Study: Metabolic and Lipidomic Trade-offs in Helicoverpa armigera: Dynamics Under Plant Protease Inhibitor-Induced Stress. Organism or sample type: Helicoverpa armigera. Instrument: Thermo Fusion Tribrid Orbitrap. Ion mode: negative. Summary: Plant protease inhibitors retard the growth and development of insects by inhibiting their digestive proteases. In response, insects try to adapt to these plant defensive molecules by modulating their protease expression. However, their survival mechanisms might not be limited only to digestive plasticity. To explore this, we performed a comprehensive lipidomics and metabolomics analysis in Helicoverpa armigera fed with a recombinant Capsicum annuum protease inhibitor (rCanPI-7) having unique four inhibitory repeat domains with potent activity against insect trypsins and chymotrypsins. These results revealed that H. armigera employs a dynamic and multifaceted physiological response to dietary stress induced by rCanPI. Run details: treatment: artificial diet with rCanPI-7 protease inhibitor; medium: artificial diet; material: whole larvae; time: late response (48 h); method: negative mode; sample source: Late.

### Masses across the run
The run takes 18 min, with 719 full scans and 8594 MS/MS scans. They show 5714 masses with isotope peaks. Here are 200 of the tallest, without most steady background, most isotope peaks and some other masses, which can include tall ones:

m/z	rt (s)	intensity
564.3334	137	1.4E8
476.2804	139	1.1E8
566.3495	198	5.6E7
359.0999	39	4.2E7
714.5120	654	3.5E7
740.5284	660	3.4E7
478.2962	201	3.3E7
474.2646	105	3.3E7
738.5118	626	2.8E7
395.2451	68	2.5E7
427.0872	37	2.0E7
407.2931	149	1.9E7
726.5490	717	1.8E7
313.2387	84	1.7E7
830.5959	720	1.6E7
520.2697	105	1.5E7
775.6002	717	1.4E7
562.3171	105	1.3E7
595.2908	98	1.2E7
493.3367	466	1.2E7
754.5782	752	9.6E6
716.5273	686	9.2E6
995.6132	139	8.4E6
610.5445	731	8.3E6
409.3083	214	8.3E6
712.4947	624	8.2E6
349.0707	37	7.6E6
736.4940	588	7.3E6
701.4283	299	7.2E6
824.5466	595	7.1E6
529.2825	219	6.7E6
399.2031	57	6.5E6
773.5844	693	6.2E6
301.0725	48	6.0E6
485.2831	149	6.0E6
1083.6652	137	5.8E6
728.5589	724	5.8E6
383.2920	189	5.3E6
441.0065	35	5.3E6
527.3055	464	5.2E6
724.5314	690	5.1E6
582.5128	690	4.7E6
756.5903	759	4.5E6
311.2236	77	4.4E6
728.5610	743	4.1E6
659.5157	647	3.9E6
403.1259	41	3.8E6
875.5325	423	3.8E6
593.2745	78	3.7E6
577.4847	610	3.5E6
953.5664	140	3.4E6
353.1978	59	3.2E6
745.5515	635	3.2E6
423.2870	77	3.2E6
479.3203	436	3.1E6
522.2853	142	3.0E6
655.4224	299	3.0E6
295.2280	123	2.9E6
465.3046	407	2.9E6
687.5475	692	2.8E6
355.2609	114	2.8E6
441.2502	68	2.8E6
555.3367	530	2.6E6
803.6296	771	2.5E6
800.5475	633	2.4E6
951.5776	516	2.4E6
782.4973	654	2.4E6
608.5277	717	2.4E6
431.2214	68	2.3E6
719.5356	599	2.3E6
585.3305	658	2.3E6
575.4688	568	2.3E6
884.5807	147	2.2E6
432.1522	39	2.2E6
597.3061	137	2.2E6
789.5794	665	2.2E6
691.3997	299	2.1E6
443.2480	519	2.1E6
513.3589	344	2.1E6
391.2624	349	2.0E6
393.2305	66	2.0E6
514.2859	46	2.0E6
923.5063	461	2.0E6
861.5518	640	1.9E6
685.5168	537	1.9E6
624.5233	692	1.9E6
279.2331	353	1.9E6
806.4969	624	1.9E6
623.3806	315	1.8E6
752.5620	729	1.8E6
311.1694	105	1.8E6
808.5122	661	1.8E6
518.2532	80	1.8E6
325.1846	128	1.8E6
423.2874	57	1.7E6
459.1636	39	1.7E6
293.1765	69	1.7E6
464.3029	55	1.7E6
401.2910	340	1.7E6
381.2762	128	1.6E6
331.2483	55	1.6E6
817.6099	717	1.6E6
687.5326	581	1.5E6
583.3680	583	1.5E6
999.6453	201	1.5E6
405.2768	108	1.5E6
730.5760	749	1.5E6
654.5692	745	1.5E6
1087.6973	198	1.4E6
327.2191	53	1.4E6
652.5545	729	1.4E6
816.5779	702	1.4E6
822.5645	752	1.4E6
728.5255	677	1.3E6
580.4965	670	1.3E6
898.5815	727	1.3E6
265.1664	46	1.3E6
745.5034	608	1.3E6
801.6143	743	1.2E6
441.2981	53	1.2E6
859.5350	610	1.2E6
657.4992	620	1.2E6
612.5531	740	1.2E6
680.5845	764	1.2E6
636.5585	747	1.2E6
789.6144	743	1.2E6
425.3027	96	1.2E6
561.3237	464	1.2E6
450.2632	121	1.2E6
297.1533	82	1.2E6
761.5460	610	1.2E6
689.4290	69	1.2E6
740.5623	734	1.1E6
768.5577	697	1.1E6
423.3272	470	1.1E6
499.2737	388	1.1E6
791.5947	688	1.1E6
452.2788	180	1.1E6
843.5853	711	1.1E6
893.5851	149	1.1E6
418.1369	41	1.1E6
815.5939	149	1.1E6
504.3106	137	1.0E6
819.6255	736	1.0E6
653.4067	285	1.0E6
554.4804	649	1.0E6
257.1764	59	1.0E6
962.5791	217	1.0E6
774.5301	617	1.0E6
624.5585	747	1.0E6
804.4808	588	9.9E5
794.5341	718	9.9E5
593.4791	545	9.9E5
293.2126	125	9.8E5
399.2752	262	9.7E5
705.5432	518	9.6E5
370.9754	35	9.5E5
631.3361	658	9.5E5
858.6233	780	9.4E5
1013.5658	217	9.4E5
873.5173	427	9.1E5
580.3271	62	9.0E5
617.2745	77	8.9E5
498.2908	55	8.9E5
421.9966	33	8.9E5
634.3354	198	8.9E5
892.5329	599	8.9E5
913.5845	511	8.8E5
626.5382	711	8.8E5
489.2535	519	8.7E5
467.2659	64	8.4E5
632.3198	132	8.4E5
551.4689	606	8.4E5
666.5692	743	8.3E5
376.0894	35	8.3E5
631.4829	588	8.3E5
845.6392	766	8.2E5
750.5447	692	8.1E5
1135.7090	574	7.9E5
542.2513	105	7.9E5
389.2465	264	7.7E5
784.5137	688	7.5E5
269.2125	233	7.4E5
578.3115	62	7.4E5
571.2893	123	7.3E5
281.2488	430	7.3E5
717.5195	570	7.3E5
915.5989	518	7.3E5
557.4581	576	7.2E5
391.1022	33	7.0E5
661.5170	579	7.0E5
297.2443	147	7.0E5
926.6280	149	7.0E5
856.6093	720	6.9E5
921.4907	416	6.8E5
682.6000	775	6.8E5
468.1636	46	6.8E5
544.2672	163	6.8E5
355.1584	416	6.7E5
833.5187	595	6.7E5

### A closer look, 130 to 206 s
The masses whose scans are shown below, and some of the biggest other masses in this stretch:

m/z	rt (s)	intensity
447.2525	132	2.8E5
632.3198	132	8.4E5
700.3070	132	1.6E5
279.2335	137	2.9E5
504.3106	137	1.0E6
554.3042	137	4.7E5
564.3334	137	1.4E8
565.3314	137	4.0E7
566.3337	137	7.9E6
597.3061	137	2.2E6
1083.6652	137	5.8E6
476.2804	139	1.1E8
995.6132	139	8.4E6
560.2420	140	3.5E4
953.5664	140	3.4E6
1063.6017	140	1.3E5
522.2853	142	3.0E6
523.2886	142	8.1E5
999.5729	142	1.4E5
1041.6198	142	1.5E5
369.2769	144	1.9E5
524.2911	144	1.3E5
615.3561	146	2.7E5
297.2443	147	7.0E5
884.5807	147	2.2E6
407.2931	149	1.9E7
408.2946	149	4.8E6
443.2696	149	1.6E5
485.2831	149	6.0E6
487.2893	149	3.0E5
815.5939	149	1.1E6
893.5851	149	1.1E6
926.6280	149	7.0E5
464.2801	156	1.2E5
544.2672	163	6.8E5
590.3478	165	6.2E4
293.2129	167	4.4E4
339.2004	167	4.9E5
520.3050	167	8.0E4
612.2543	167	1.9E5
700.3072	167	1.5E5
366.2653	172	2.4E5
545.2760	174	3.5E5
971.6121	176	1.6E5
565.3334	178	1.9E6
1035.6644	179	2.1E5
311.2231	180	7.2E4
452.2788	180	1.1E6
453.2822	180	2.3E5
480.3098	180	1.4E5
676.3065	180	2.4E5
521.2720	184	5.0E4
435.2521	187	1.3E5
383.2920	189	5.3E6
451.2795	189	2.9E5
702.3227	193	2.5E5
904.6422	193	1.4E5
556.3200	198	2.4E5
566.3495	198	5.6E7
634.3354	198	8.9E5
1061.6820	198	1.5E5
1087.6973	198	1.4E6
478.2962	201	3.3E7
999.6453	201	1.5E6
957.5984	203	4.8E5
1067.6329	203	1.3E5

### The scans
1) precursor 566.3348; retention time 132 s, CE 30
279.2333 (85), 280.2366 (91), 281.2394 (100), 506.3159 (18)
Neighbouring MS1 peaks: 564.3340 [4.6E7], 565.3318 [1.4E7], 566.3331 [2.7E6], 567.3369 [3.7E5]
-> Likely the lipid LPC 18:2 (C26H50NO7P, [M+HCOO]-). The selected precursor is its M+2 isotope peak. Confidence 0.83.

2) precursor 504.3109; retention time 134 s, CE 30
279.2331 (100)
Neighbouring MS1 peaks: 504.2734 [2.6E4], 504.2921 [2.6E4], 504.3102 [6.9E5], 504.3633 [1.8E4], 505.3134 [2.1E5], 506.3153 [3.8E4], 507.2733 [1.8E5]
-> Likely formula C25H48NO7P ([M-H]-, ion C25H47NO7P-). Confidence 0.98. Class: Glycerophospholipids.
Ranked candidates for C25H48NO7P [M-H]-: CCCCCC=CCC=CCCCCCCCC(=O)OCC(O)COP(=O)(O)OCCN(C)C (in silico), p=0.13 | CCCCCC=CCC=CCCCCCCCC(=O)OC(CO)COP(=O)(O)OCCN(C)C, p=0.13 | something else, p=0.74
Annotated peaks: 279.2331 = C18H31O2-

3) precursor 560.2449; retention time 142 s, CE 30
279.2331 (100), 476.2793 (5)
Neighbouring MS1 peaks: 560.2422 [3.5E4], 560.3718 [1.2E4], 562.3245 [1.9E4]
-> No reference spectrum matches. Tentative formulas, best first: C28H38N3O7S- 0.10.

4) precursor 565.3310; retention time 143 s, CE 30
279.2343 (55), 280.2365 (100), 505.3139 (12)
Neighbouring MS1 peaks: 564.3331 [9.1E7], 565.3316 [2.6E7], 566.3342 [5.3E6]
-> The ion is C27H51NO9P-. The selected precursor is its M+1 isotope peak.

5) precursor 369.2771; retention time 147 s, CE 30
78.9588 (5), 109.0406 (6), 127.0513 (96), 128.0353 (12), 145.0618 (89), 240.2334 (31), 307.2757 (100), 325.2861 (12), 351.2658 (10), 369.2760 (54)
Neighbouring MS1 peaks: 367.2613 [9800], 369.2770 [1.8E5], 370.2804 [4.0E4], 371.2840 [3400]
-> Likely formula C20H38N2O4 ([M-H]-, ion C20H37N2O4-). Confidence 0.99. Class: Carboxylic acids and derivatives.
Ranked candidates for C20H38N2O4 [M-H]-: 5-amino-5-oxo-2-(pentadecanoylamino)pentanoic acid, CCCCCCCCCCCCCCC(=O)NC(CCC(N)=O)C(=O)O (in silico), p=0.17 | something else, p=0.83
Annotated peaks: 369.2760 = C20H37N2O4- precursor | 351.2658 = C20H35N2O3- loss of H2O | 325.2861 = C19H37N2O2- loss of CO2 | 307.2757 = C19H35N2O- loss of CH2O3 | 240.2334 = C15H30NO- loss of C5H7NO3 | 145.0618 = C5H9N2O3- | 128.0353 = C5H6NO3- | 127.0513 = C5H7N2O2- | 109.0406 = C5H5N2O-

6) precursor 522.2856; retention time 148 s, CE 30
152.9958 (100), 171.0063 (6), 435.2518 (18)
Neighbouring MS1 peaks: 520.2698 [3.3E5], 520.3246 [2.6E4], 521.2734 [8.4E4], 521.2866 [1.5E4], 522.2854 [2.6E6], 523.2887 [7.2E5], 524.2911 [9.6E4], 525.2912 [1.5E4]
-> The ion is C24H45NO9P-. Confidence 1.00. Class: Glycerophospholipids.
Annotated peaks: 435.2518 = C21H40O7P- loss of C3H5NO2 | 171.0063 = C3H8O6P- | 152.9958 = C3H6O5P-

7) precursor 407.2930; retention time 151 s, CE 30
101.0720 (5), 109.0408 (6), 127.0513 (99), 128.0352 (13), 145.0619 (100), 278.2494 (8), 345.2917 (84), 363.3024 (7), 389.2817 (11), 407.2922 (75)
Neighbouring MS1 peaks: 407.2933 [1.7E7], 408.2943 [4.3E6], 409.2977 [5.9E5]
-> The ion is C23H39N2O4-. Confidence 1.00.
Annotated peaks: 407.2922 = C23H39N2O4- precursor | 389.2817 = C23H37N2O3- loss of H2O | 363.3024 = C22H39N2O2- loss of CO2 | 345.2917 = C22H37N2O- loss of CH2O3 | 278.2494 = C18H32NO- loss of C5H7NO3 | 145.0619 = C5H9N2O3- | 128.0352 = C5H6NO3- | 127.0513 = C5H7N2O2- | 109.0408 = C5H5N2O- | 101.0720 = C4H9N2O-

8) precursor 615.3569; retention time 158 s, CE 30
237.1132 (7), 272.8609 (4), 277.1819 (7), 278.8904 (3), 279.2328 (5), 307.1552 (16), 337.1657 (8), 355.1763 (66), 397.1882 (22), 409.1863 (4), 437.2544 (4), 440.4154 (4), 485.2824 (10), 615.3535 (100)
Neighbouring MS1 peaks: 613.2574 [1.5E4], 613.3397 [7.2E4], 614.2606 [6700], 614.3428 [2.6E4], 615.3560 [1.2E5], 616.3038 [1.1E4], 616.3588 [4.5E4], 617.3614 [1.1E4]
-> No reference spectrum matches. Tentative formulas, best first: C32H55O9S- 0.19.

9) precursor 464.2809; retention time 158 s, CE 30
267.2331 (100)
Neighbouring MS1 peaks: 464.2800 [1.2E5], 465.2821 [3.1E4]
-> Lipid: LPE 17:1 (C22H44NO7P, [M-H]-).
Annotated peaks: 267.2331 = C17H31O2- loss of C5H12NO5P

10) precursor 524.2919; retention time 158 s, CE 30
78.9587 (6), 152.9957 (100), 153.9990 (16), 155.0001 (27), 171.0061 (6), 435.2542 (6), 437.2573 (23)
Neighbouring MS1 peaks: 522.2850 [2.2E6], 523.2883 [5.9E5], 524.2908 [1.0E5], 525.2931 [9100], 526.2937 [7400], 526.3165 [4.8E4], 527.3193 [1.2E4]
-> The ion is C24H45NO9P-. Confidence 0.98. Class: Glycerophospholipids. The selected precursor is its M+2 isotope peak.

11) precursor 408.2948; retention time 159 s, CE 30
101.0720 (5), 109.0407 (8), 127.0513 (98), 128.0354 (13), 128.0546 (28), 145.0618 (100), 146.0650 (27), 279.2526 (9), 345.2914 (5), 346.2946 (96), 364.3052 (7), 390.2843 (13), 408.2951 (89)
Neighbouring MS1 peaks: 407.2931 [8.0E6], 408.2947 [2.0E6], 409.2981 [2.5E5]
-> Likely the lipid FA 18:2 amide of glutamine (C23H40N2O4, [M-H]-). The selected precursor is its M+1 isotope peak. Confidence 0.84.

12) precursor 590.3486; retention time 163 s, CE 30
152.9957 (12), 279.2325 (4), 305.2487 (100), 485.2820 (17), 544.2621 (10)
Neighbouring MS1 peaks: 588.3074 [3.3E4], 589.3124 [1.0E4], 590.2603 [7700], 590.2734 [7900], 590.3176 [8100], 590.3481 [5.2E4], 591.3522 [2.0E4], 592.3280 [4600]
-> Level 3: LPC 20:3 | C28H52NO7P | [M+HCOO]-.
Annotated peaks: 305.2487 = C20H33O2- | 279.2325 = C18H31O2- | 152.9957 = C3H6O5P-

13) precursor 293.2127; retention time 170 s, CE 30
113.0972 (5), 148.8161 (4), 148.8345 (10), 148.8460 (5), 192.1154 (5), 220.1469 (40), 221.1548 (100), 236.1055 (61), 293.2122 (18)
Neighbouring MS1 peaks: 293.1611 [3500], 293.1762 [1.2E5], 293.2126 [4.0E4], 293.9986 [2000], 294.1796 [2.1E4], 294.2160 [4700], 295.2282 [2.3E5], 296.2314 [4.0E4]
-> Tentative composition C18H29O3-. May be an in-source fragment. Confidence 0.88. The spectrum may be mixed.
Annotated peaks: 293.2122 = C18H29O3- precursor | 221.1548 = C14H21O2- loss of C4H8O | 220.1469 = C14H20O2-• | 113.0972 = C7H13O- loss of C11H16O2

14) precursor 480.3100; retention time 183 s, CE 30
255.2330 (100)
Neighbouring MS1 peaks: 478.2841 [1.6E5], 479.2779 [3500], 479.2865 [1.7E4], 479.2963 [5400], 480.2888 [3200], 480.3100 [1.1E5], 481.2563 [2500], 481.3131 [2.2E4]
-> Tentative composition C23H47NO7P-. Confidence 0.63.
Ranked candidates for C23H48NO7P [M-H]-: CCCCCCCCCCCCCCCC(=O)OCC(O)COP(=O)(O)OCCN(C)C, p=0.34 | CCCCCCCCCCCCCCCC(=O)OC(COCC)COP(=O)(O)OCCN, p=0.04 | something else, p=0.62
Annotated peaks: 255.2330 = C16H31O2-

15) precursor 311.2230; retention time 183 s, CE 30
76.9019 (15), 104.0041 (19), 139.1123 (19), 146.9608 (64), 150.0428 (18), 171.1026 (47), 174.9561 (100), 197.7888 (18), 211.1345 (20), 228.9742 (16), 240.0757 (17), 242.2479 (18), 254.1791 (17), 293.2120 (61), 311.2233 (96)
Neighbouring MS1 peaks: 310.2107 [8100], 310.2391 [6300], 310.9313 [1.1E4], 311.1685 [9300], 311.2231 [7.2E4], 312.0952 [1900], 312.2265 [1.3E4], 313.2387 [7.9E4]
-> Tentative composition C18H31O4-. May be an in-source fragment.

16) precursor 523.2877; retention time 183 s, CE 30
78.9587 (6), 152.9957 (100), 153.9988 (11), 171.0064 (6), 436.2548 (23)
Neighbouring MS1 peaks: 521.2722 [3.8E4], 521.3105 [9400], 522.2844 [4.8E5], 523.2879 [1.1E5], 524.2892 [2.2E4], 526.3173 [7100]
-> The ion is C24H45NO9P-. Confidence 0.98. Class: Glycerophospholipids. The selected precursor is its M+1 isotope peak.

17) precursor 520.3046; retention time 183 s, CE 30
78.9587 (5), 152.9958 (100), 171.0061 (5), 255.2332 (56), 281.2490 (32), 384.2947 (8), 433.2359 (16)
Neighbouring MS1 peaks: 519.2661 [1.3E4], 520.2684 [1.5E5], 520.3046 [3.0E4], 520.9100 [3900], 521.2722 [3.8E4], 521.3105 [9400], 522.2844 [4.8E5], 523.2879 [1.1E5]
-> Likely formula C25H48NO8P ([M-H]-, ion C25H47NO8P-). Confidence 0.76. Class: Glycerophospholipids. The spectrum may be mixed.
Annotated peaks: 433.2359 = C21H38O7P- loss of C4H9NO | 281.2490 = C18H33O2- | 255.2332 = C16H31O2- | 171.0061 = C3H8O6P- | 152.9958 = C3H6O5P- | 78.9587 = O3P-

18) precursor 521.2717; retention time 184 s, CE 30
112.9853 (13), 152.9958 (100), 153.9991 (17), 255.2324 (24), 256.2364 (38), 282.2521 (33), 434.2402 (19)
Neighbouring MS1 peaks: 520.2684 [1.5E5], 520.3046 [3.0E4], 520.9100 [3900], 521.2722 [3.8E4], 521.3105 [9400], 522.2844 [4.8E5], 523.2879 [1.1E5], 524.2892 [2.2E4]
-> The ion is C24H43NO9P-. Confidence 0.95. Class: Glycerophospholipids. The selected precursor is its M+1 isotope peak.

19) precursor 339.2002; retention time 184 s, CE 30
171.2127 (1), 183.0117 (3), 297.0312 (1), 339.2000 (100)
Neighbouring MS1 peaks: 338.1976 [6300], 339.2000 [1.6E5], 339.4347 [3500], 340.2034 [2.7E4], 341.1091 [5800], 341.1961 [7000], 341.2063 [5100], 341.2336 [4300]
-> Likely formula C19H32O3S ([M-H]-, ion C19H31O3S-). This scan alone may not settle the call. Confidence 0.84.
Ranked candidates for C19H32O3S [M-H]-: 4-tridecylbenzenesulfonic acid, CCCCCCCCCCCCCc1ccc(S(=O)(=O)O)cc1, p=0.39 | 4-tridecan-3-ylbenzenesulfonic acid, CCCCCCCCCCC(CC)c1ccc(S(=O)(=O)O)cc1, p=0.04 | 4-(5-methyldodecan-3-yl)benzenesulfonic acid, CCCCCCCC(C)CC(CC)c1ccc(S(=O)(=O)O)cc1, p=0.03 | something else, p=0.54
Annotated peaks: 339.2000 = C19H31O3S- precursor | 183.0117 = C8H7O3S- loss of C11H24 | 171.2127 = C12H27- loss of C7H4O3S

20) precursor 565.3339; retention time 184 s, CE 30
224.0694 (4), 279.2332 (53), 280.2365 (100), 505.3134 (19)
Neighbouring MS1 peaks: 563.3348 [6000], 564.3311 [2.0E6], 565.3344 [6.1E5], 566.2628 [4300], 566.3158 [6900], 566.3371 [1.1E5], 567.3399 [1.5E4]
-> The ion is C27H51NO9P-. The selected precursor is its M+1 isotope peak.

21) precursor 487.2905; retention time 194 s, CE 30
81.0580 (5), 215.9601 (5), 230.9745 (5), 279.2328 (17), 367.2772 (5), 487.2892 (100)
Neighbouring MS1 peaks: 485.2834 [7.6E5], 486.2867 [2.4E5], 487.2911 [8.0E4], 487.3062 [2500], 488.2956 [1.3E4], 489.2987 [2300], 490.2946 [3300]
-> Tentative composition C25H43O9-. This scan alone may not settle the call.

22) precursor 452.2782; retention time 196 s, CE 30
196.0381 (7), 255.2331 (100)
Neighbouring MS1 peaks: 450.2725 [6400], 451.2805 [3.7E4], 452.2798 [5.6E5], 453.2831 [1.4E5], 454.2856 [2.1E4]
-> LPE 16:0, C21H44NO7P, [M-H]-; lysophosphatidylethanolamine by its class-specific fragments. The spectrum gives chain length, not branching or attachment site.
Annotated peaks: 255.2331 = C16H31O2- loss of C5H12NO5P | 196.0381 = C5H11NO5P-

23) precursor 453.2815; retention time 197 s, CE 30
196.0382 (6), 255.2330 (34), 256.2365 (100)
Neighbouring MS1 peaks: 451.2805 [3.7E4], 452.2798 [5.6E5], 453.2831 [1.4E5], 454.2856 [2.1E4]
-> The ion is C21H43NO7P-. The selected precursor is its M+1 isotope peak.

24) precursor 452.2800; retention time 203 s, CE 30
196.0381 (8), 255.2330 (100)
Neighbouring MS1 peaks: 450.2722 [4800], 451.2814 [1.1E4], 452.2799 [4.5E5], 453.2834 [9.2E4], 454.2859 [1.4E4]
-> Likely the lipid LPE 16:0 (C21H44NO7P, [M-H]-). Confidence 0.78.
Annotated peaks: 255.2330 = C16H31O2- loss of C5H12NO5P | 196.0381 = C5H11NO5P-

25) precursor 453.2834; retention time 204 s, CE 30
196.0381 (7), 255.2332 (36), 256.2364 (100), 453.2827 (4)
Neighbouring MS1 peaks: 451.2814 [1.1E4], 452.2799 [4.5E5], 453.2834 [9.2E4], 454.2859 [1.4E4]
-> The ion is C21H43NO7P-. The selected precursor is its M+1 isotope peak.

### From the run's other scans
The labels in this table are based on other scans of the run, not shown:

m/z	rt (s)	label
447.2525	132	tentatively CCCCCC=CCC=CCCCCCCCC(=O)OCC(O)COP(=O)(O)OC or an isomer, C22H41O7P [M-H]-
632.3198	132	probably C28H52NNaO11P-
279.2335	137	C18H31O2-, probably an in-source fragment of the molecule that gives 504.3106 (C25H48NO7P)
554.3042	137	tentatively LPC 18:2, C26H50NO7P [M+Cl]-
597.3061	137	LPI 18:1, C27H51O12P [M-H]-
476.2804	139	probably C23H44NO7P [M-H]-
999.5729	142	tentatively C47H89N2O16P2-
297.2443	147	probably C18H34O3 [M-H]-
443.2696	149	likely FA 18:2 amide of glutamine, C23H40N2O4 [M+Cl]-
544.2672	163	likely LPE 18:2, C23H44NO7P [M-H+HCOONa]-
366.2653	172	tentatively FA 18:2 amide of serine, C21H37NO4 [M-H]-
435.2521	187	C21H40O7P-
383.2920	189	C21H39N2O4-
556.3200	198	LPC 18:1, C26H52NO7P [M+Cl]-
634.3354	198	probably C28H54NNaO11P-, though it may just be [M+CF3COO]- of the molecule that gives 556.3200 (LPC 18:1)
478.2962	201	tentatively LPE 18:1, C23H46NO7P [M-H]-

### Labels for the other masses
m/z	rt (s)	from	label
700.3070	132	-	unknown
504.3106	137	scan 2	probably C25H48NO7P [M-H]-
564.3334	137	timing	probably [M+HCOO]- of the molecule that gives 554.3042 (tentatively LPC 18:2)
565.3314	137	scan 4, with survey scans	probably an isotope peak of 564.3334
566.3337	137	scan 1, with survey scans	probably an isotope peak of 564.3334
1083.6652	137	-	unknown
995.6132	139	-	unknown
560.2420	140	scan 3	unknown
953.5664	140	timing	probably [2M-H]- of the molecule that gives 476.2804 (C23H44NO7P)
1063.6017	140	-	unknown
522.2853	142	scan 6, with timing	probably [M+HCOO]- of the molecule that gives 476.2804 (C23H44NO7P)
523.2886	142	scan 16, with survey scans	probably an isotope peak of 522.2853
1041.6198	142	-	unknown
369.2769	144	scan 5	probably C20H38N2O4 [M-H]-
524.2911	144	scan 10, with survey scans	probably an isotope peak of 522.2853
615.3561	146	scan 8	unknown
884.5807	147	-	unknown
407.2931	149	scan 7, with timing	probably [M-H]- of the molecule that gives 443.2696 (likely FA 18:2 amide of glutamine)
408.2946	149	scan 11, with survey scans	probably an isotope peak of 407.2931
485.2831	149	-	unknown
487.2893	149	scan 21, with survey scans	probably an isotope peak of 485.2831, and not the ion that its scan alone suggests
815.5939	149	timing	probably [2M-H]- of the molecule that gives 443.2696 (likely FA 18:2 amide of glutamine)
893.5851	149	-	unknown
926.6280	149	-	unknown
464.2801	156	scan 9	LPE 17:1, C22H44NO7P [M-H]-
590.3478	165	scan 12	LPC 20:3, C28H52NO7P [M+HCOO]-
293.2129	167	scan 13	tentatively C18H29O3- (the spectrum may be mixed)
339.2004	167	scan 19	probably C19H32O3S [M-H]-
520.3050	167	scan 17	probably C25H48NO8P [M-H]- (the spectrum may be mixed)
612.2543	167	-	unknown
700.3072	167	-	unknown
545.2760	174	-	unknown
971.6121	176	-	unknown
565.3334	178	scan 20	perhaps an isotope peak of C27H51NO9P-
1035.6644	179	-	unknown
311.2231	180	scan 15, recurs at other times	tentatively C18H31O4- (perhaps background, or a peak's tail)
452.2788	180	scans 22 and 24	LPE 16:0, C21H44NO7P [M-H]-
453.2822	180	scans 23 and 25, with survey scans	probably an isotope peak of 452.2788
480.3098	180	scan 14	tentatively C23H47NO7P-
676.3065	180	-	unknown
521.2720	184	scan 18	perhaps an isotope peak of C24H43NO9P-
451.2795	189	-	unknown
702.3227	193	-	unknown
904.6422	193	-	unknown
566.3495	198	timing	probably [M+HCOO]- of the molecule that gives 556.3200 (LPC 18:1)
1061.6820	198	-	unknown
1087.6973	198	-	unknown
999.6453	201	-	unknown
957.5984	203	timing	probably [2M-H]- of the molecule that gives 478.2962 (tentatively LPE 18:1)
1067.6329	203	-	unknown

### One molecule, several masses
- At 137 s, 2 masses probably come from one molecule, tentatively LPC 18:2 (C26H50NO7P): 554.3042 [M+Cl]- and 564.3334 [M+HCOO]-.
- At 137 s, 2 masses probably come from one molecule, C25H48NO7P: 504.3106 [M-H]- and 279.2335 fragment.
- At 139 s, 3 masses probably come from one molecule, C23H44NO7P: 476.2804 [M-H]-, 522.2853 [M+HCOO]- and 953.5664 [2M-H]-.
- At 149 s, 3 masses probably come from one molecule, likely FA 18:2 amide of glutamine (C23H40N2O4): 443.2696 [M+Cl]-, 407.2931 [M-H]- and 815.5939 [2M-H]-.
- At 198 s, 2 masses probably come from one molecule, LPC 18:1 (C26H52NO7P): 556.3200 [M+Cl]- and 566.3495 [M+HCOO]-.
- At 201 s, 2 masses probably come from one molecule, tentatively LPE 18:1 (C23H46NO7P): 478.2962 [M-H]- and 957.5984 [2M-H]-.